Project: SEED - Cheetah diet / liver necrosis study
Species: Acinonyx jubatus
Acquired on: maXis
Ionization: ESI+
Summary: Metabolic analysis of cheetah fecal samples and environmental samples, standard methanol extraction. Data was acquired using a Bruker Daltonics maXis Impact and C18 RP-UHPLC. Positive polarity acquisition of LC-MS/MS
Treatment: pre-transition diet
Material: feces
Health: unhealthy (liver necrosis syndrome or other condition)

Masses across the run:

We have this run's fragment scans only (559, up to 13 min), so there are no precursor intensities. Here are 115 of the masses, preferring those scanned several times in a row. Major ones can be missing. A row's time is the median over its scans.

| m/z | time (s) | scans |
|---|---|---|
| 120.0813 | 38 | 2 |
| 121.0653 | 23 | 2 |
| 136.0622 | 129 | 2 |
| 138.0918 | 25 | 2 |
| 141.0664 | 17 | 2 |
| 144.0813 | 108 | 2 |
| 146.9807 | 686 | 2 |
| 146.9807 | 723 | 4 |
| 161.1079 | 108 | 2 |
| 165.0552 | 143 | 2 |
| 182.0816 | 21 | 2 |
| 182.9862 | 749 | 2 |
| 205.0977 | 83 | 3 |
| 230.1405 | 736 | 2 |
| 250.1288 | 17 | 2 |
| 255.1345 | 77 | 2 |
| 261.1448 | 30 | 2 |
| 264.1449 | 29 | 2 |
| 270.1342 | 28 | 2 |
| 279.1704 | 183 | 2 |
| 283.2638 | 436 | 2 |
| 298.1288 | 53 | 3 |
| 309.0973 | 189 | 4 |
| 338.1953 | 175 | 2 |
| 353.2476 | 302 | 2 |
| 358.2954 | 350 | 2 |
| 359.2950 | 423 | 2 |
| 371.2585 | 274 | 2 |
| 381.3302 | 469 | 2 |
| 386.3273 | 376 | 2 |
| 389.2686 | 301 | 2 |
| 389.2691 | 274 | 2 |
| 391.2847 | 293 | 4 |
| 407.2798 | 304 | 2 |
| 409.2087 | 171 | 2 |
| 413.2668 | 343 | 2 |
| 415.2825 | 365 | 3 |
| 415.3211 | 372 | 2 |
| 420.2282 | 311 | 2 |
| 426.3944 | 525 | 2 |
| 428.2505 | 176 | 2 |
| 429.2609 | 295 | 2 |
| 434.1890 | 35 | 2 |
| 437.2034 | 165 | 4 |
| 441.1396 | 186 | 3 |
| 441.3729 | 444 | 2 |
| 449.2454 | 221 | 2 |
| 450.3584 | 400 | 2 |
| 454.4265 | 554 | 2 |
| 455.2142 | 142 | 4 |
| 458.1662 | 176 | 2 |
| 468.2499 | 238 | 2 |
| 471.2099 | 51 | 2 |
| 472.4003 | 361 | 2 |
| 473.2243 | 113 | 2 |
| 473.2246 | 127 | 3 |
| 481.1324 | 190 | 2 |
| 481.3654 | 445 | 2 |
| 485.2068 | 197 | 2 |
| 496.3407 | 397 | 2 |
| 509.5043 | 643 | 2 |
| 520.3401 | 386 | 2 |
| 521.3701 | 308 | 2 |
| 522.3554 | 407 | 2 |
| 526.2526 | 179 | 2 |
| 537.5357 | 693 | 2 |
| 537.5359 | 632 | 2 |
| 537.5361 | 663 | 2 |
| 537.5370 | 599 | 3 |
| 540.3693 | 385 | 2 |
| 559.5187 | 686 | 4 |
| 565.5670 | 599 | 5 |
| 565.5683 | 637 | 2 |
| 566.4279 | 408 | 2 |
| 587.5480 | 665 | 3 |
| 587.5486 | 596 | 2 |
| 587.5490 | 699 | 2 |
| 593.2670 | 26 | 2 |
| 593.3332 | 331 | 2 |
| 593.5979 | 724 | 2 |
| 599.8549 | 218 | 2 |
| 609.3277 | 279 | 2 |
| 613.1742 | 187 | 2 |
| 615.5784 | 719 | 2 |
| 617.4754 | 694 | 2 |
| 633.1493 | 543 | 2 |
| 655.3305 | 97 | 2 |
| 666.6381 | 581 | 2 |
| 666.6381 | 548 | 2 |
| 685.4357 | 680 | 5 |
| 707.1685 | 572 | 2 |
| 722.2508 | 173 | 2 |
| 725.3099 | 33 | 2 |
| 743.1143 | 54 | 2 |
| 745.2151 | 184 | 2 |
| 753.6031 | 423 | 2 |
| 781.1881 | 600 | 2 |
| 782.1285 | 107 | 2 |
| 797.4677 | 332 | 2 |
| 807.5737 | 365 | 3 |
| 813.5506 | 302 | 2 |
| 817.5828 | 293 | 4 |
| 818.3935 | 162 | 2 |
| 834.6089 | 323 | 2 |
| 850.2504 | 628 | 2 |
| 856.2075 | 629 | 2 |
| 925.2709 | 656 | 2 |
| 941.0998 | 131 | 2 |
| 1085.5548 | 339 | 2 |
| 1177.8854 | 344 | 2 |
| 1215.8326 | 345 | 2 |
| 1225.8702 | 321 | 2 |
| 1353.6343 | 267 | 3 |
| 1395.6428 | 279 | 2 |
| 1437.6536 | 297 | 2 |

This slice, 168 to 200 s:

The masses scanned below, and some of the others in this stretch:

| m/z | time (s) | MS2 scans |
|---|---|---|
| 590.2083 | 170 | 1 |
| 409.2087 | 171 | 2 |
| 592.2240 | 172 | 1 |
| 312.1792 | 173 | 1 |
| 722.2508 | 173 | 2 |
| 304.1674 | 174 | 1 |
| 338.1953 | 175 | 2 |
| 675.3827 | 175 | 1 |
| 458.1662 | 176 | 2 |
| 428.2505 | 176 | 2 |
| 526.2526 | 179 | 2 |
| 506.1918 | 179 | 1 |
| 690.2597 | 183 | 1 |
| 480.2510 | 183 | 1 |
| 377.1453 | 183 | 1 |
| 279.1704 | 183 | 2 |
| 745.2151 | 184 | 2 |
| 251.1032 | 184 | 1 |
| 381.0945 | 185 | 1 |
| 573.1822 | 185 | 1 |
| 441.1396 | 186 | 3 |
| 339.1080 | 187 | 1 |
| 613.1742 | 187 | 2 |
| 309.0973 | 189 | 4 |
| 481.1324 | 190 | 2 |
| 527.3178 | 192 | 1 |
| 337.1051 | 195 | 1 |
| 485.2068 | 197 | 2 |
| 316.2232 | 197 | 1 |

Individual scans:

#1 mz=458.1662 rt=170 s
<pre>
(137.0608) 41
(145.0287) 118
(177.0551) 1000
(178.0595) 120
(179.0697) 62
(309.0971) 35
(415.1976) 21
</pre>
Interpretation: Peaks explained: 177.0551 C10H9O3+, 145.0287 C9H5O2+, 137.0608 C8H9O2+. The ion is C20H28NO11+.

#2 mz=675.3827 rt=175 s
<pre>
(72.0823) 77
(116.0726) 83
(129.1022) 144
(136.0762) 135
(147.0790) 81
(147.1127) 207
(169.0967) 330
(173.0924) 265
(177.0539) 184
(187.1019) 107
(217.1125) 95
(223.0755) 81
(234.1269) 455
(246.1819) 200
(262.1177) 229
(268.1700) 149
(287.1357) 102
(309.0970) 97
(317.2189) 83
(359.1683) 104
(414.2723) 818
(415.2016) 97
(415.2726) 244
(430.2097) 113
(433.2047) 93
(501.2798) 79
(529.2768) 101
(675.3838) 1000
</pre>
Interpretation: Ion C32H51N8O8+, likely [M+H]+ of C32H50N8O8; structure open. Class: Carboxylic acids and derivatives.
Structure candidates for C32H50N8O8 [M+H]+, most likely first: 22% CC(NC(=O)C1CCCN1C(=O)C(Cc1ccccc1)NC(=O)C(N)CC(N)=O)C(=O)NC(C(=O)NC(CCCCN)C(=O)O)C(C)C (in silico); 78% other

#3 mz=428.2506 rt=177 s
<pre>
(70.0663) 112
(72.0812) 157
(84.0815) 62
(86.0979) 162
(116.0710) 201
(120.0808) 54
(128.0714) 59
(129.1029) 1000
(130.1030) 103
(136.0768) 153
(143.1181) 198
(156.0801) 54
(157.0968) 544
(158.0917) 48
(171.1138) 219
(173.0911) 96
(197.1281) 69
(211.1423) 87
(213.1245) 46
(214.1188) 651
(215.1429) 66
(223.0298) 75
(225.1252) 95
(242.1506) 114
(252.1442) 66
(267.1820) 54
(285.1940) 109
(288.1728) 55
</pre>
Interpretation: Fragments: 214.1188 C9H16N3O3+, 171.1138 C8H15N2O2+, 157.0968 C7H13N2O2+, 143.1181 C7H15N2O+, 129.1029 C6H13N2O+, 116.0710 C5H10NO2+. Ion C19H34N5O6+, likely [M+H]+ of C19H33N5O6; structure open.

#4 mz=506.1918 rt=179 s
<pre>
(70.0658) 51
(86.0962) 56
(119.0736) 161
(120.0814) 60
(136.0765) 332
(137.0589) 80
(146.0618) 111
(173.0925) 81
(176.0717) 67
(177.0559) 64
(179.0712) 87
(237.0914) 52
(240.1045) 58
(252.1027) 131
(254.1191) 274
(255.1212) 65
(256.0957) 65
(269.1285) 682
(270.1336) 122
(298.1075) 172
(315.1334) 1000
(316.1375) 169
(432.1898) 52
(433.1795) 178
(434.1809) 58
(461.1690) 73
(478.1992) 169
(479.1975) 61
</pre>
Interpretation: Fragments: 433.1795 C25H25N2O5+, 315.1334 C17H19N2O4+, 298.1075 C17H16NO4+, 269.1285 C16H17N2O2+, 254.1191 C16H16NO2+, 136.0765 C8H10NO+. Ion C27H28N3O7+, likely [M+H]+ of C27H27N3O7; structure open.
Structure candidates for C27H27N3O7 [M+H]+, most likely first: 14% NC1Cc2ccc(O)c(c2)Oc2ccc(cc2)CC(C(=O)O)NC(=O)C(Cc2ccc(O)cc2)NC1=O (in silico); 3% NC1Cc2ccc(cc2)Oc2cc(ccc2O)CC(C(=O)O)N=C(O)C(Cc2ccc(O)cc2)N=C1O (in silico); 83% other

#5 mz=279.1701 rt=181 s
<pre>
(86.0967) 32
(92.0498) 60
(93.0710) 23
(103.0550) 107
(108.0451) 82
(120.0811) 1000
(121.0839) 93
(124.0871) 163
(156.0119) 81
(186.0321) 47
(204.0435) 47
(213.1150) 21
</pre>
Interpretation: Assigned product ions: 120.0811 C8H10N+, 108.0451 C6H6NO+, 103.0550 C8H7+, 92.0498 C6H6N+. Ion C15H23N2O3+, likely [M+H]+ of C15H22N2O3; structure open.
Structure candidates for C15H22N2O3 [M+H]+, most likely first: 6% H-Phe-Leu-OH, CC(C)CC(NC(=O)C(N)Cc1ccccc1)C(=O)O; 4% Phenylalanylisoleucine, CCC(C)C(NC(=O)C(N)Cc1ccccc1)C(=O)O; 90% other

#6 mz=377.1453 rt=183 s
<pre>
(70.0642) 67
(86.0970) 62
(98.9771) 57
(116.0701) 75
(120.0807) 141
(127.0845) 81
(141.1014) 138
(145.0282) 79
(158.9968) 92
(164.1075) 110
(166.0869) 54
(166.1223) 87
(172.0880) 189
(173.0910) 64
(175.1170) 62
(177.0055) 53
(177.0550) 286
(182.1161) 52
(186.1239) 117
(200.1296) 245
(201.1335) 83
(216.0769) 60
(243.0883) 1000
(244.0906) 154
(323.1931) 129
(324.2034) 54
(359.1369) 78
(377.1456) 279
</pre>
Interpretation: Fragment formulas: 186.1239 C8H16N3O2+, 177.0550 C10H9O3+, 172.0880 C10H10N3+, 166.1223 C10H16NO+, 164.1075 C10H14NO+, 120.0807 C8H10N+. [M+H]+ of C17H20N4O6; best candidate, uncertain: Riboflavin, Cc1cc2nc3c(=O)[nH]c(=O)nc-3n(CC(O)C(O)C(O)CO)c2cc1C.
Structure candidates for C17H20N4O6 [M+H]+, most likely first: 58% Riboflavin, Cc1cc2nc3c(=O)[nH]c(=O)nc-3n(CC(O)C(O)C(O)CO)c2cc1C; 7% Cc1ccc2c(nc3c(=O)[nH]c(=O)nc-3n2CC(O)C(O)C(O)CO)c1C; 3% C=c1nc2c(c(=O)[nH]1)=Nc1cc(C)c(O)cc1N2CC(O)C(O)C(O)CO; 32% other

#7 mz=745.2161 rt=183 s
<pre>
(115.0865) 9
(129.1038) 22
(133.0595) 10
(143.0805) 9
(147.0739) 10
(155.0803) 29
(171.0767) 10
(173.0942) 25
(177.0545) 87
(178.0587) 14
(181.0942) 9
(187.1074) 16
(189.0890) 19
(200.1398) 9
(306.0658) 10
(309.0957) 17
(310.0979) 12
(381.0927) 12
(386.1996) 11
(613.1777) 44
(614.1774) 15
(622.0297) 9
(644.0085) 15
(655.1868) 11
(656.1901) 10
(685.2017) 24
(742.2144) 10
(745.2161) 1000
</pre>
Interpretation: Losses from the precursor: C5H8O4 to 613.1777. By mass alone: 171.0767 C7H11N2O3+, 115.0865 C5H11N2O+. No confident formula. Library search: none.

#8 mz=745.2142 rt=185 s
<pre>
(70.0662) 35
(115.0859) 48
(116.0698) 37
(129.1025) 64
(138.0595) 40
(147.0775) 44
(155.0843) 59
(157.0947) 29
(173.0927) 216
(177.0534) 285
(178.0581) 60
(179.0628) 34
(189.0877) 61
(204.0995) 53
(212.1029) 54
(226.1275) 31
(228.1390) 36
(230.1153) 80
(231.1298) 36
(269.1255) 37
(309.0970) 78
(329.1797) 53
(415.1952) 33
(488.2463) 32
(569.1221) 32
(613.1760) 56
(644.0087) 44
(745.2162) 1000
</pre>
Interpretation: Losses from the precursor: C5H8O4 to 613.1760. By mass alone: 173.0927 C7H13N2O3+, 70.0662 C4H8N+. No confident formula. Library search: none.

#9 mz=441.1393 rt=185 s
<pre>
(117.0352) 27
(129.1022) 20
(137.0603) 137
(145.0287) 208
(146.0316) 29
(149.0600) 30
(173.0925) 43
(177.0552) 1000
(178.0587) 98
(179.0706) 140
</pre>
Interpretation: Fragments: 179.0706 C10H11O3+, 177.0552 C10H9O3+, 145.0287 C9H5O2+, 137.0603 C8H9O2+. Best ion formula, uncertain: C20H25O11+.
Structure candidates for C20H26O12 [M+H-H2O]+, most likely first: 7% COc1cc(C=CC(=O)OC2C(OCC3OC(O)C(O)C3O)OC(CO)C2O)ccc1O; 5% COc1cc(C=CC(=O)OC2C(OCC(O)C(O)C(O)C=O)OC(CO)C2O)ccc1O; 4% COc1cc(C=CC(=O)OCC2OC(OC3C(O)COC(O)C3O)C(O)C2O)ccc1O; 4% COc1cc(C=CC(=O)OCC2OC(O)C(OC3OCC(O)C(O)C3O)C2O)ccc1O; 3% 2'-(E)-Feruloyl-3-(arabinosylxylose), COc1cc(C=CC(=O)OC2C(OC3C(O)COC(O)C3O)OC(CO)C2O)ccc1O; 77% other

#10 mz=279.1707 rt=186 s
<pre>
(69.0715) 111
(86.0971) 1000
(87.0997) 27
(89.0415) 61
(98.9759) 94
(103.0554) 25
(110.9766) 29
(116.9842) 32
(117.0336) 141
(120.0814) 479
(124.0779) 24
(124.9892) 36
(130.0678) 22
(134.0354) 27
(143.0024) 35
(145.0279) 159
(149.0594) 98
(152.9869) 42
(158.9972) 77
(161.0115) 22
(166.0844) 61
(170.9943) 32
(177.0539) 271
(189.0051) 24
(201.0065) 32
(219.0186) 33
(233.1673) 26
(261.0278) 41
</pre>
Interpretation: Tentatively 2-[[(2S)-2-amino-3-phenylpropanoyl]amino]hexanoic acid, CCCCC(NC(=O)C(N)Cc1ccccc1)C(=O)O or a related isomer (C15H22N2O3, [M+H]+). This scan alone may not settle the call.

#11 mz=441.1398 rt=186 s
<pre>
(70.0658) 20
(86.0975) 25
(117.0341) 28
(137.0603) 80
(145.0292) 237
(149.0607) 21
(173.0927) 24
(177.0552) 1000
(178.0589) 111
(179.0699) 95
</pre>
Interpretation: Assigned ions: 179.0699 C10H11O3+, 177.0552 C10H9O3+, 145.0292 C9H5O2+, 137.0603 C8H9O2+. Best ion formula, uncertain: C20H25O11+.
Structure candidates for C20H26O12 [M+H-H2O]+, most likely first: 7% COc1cc(C=CC(=O)OC2C(OCC3OC(O)C(O)C3O)OC(CO)C2O)ccc1O; 5% COc1cc(C=CC(=O)OC2C(OCC(O)C(O)C(O)C=O)OC(CO)C2O)ccc1O; 4% COc1cc(C=CC(=O)OCC2OC(OC3C(O)COC(O)C3O)C(O)C2O)ccc1O; 4% COc1cc(C=CC(=O)OCC2OC(O)C(OC3OCC(O)C(O)C3O)C2O)ccc1O; 3% 2'-(E)-Feruloyl-3-(arabinosylxylose), COc1cc(C=CC(=O)OC2C(OC3C(O)COC(O)C3O)OC(CO)C2O)ccc1O; 77% other

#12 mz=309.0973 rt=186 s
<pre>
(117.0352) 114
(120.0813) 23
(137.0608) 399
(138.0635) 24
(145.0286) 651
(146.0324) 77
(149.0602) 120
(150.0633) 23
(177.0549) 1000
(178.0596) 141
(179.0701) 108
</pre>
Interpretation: Losses from the precursor: C5H8O4 to 177.0549. Peaks explained: 177.0549 C10H9O3+, 149.0602 C9H9O2+, 145.0286 C9H5O2+, 137.0608 C8H9O2+. Ion C15H17O7+, likely [M+H]+ of C15H16O7; structure open.

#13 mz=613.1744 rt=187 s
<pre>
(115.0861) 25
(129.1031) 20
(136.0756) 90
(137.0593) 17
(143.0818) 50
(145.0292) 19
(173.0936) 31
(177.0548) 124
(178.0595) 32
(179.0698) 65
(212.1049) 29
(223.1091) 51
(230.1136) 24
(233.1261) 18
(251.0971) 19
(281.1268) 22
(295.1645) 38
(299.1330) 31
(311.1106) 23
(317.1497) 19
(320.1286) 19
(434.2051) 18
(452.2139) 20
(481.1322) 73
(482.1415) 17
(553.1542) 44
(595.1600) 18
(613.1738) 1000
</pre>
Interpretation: Losses from the precursor: C2H4O2 to 553.1542, C5H8O4 to 481.1322. By mass alone: 143.0818 C6H11N2O2+, 129.1031 C6H13N2O+, 115.0861 C5H11N2O+. No confident formula. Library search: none.

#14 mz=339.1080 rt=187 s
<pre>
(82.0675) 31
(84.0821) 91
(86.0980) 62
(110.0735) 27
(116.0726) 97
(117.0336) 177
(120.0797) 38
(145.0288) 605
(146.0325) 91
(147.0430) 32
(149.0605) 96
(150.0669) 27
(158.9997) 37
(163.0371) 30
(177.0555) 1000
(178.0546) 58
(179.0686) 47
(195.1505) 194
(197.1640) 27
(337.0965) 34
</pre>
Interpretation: Losses from the precursor: C6H10O5 to 177.0555. Best ion formula, uncertain: C16H19O8+. This spectrum alone may not be enough to confirm it.

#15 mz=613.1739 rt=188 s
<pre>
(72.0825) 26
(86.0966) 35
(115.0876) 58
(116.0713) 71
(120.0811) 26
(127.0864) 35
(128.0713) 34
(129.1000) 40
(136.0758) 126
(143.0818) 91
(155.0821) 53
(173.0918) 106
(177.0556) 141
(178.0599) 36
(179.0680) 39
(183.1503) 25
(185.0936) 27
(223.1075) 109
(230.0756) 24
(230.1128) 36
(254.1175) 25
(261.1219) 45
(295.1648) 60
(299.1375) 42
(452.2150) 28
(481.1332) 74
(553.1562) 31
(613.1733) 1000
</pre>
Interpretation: Losses from the precursor: C2H4O2 to 553.1562, C5H8O4 to 481.1332. By mass alone: 173.0918 C7H13N2O3+, 155.0821 C7H11N2O2+, 143.0818 C6H11N2O2+, 116.0713 C5H10NO2+, 115.0876 C5H11N2O+. No confident formula. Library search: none.

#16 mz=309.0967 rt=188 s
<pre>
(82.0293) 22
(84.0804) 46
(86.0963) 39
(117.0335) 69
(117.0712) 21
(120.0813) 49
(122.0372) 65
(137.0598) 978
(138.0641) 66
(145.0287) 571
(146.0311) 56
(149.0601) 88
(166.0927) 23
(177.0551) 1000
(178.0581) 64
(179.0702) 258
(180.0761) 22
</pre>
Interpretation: Losses from the precursor: C5H8O4 to 177.0551. Assigned product ions: 179.0702 C10H11O3+, 177.0551 C10H9O3+, 149.0601 C9H9O2+, 145.0287 C9H5O2+, 137.0598 C8H9O2+, 117.0335 C8H5O+. Ion C15H17O7+, likely [M+H]+ of C15H16O7; structure open.

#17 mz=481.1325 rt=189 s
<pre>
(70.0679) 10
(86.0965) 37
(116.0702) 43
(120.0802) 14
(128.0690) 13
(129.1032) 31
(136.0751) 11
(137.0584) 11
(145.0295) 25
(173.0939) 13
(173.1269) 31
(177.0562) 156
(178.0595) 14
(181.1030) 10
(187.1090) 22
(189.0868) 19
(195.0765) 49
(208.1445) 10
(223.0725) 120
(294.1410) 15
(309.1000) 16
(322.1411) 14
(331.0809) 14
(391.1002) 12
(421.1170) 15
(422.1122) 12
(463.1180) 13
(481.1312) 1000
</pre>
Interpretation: Fragment formulas: 422.1122 C19H17N7O3P+, 294.1410 C18H17FN3+, 223.0725 C11H7N6+, 120.0802 C8H10N+, 86.0965 C5H12N+. Level 4: C21H19FN8O3P+.

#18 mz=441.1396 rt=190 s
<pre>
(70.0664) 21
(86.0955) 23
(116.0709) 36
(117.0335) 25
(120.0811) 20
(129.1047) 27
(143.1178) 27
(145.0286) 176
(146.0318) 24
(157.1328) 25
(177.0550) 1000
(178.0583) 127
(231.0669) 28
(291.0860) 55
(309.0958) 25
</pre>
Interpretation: Best ion formula, uncertain: C20H25O11+.
Structure candidates for C20H26O12 [M+H-H2O]+, most likely first: 7% COc1cc(C=CC(=O)OC2C(OCC3OC(O)C(O)C3O)OC(CO)C2O)ccc1O; 5% COc1cc(C=CC(=O)OC2C(OCC(O)C(O)C(O)C=O)OC(CO)C2O)ccc1O; 4% COc1cc(C=CC(=O)OCC2OC(OC3C(O)COC(O)C3O)C(O)C2O)ccc1O; 4% COc1cc(C=CC(=O)OCC2OC(O)C(OC3OCC(O)C(O)C3O)C2O)ccc1O; 3% 2'-(E)-Feruloyl-3-(arabinosylxylose), COc1cc(C=CC(=O)OC2C(OC3C(O)COC(O)C3O)OC(CO)C2O)ccc1O; 77% other

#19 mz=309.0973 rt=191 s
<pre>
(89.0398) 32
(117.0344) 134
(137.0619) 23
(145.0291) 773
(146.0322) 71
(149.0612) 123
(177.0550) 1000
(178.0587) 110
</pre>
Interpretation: Losses from the precursor: C5H8O4 to 177.0550. Ion C15H17O7+, likely [M+H]+ of C15H16O7; structure open. Class: Cinnamic acids and derivatives.

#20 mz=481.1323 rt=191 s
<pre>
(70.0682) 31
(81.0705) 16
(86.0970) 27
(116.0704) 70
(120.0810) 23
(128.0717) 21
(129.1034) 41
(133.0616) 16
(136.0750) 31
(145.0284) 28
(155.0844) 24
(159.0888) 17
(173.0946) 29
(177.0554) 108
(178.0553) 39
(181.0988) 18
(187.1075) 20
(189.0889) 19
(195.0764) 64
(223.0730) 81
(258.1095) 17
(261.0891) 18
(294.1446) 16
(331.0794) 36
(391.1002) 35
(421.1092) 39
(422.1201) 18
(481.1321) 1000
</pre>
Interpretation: By mass alone: 129.1034 C6H13N2O+, 128.0717 C6H10NO2+, 120.0810 C8H10N+, 116.0704 C5H10NO2+, 86.0970 C5H12N+. No confident formula. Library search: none.

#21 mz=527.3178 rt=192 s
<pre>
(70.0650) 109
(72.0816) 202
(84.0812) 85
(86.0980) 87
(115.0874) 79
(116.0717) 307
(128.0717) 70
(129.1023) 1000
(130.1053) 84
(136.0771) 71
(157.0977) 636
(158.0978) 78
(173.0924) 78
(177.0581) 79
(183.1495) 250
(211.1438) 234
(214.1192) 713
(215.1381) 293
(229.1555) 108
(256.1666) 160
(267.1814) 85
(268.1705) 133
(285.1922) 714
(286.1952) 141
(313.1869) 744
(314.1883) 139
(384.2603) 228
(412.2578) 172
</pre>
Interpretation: Peaks explained: 313.1869 C14H25N4O4+, 129.1023 C6H13N2O+. Ion C24H43N6O7+, likely [M+H]+ of C24H42N6O7; structure open. Class: Polypeptides.
Structure candidates for C24H42N6O7 [M+H]+, most likely first: 15% CC(C)C(NC(=O)CN)C(=O)NCC(=O)NC(C(=O)NC(C(=O)N1CCCC1C(=O)O)C(C)C)C(C)C (in silico); 85% other

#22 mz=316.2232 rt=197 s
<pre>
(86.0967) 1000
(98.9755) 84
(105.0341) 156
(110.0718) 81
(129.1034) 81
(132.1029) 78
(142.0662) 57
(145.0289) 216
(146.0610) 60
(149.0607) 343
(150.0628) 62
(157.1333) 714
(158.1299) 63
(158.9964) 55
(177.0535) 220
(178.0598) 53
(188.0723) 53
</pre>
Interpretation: Fragments: 157.1333 C8H17N2O+, 86.0967 C5H12N+. Ion C15H30N3O4+, likely [M+H]+ of C15H29N3O4; structure open.
Structure candidates for C15H29N3O4 [M+H]+, most likely first: 12% Ala-Leu-Leu, CC(C)CC(NC(=O)C(CC(C)C)NC(=O)C(C)N)C(=O)O; 5% Ala-Leu-Ile, CCC(C)C(NC(=O)C(CC(C)C)NC(=O)C(C)N)C(=O)O; 4% Ala-Ile-Ile, CCC(C)C(NC(=O)C(NC(=O)C(C)N)C(C)CC)C(=O)O; 4% Ala-Ile-Leu, CCC(C)C(NC(=O)C(C)N)C(=O)NC(CC(C)C)C(=O)O; 75% other

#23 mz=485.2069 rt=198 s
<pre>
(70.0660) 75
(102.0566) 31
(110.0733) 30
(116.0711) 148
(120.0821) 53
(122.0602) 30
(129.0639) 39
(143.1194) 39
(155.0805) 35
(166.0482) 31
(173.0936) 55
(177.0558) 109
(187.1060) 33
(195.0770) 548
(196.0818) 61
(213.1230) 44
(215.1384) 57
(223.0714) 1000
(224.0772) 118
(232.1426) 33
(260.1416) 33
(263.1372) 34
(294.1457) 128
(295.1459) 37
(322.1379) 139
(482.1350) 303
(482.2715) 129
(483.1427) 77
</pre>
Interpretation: By mass alone: 116.0711 C5H10NO2+, 70.0660 C4H8N+. No confident formula. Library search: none.

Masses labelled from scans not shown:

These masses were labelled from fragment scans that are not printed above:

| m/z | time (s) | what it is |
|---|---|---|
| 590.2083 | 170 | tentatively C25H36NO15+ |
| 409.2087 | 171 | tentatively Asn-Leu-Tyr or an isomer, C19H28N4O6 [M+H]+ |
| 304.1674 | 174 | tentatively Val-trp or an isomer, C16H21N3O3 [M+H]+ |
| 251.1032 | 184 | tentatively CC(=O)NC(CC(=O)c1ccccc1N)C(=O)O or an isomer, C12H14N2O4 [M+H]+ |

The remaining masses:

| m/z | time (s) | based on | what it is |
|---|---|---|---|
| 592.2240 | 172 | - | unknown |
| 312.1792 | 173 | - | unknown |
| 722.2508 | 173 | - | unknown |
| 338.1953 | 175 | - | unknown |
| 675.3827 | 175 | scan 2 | probably C32H50N8O8 [M+H]+ |
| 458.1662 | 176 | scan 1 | C20H28NO11+ |
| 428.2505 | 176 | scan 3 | probably C19H33N5O6 [M+H]+ |
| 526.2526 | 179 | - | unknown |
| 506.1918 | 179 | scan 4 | probably C27H27N3O7 [M+H]+ |
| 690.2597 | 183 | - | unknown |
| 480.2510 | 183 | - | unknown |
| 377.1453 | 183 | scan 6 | tentatively Riboflavin, C17H20N4O6 [M+H]+ |
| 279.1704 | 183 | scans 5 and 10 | tentatively 2-[[(2S)-2-amino-3-phenylpropanoyl]amino]hexanoic acid or an isomer, C15H22N2O3 [M+H]+ |
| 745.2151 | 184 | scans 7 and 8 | unknown |
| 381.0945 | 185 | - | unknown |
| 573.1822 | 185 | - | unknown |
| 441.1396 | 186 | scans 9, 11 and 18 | tentatively C20H25O11+ |
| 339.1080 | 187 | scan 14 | tentatively C16H19O8+ |
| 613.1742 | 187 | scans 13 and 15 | unknown |
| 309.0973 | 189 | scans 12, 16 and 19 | probably C15H16O7 [M+H]+ |
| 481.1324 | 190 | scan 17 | C21H19FN8O3P+ |
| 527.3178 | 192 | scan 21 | probably C24H42N6O7 [M+H]+ |
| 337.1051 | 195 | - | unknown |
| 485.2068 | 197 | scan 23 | unknown |
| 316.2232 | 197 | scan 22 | probably C15H29N3O4 [M+H]+ |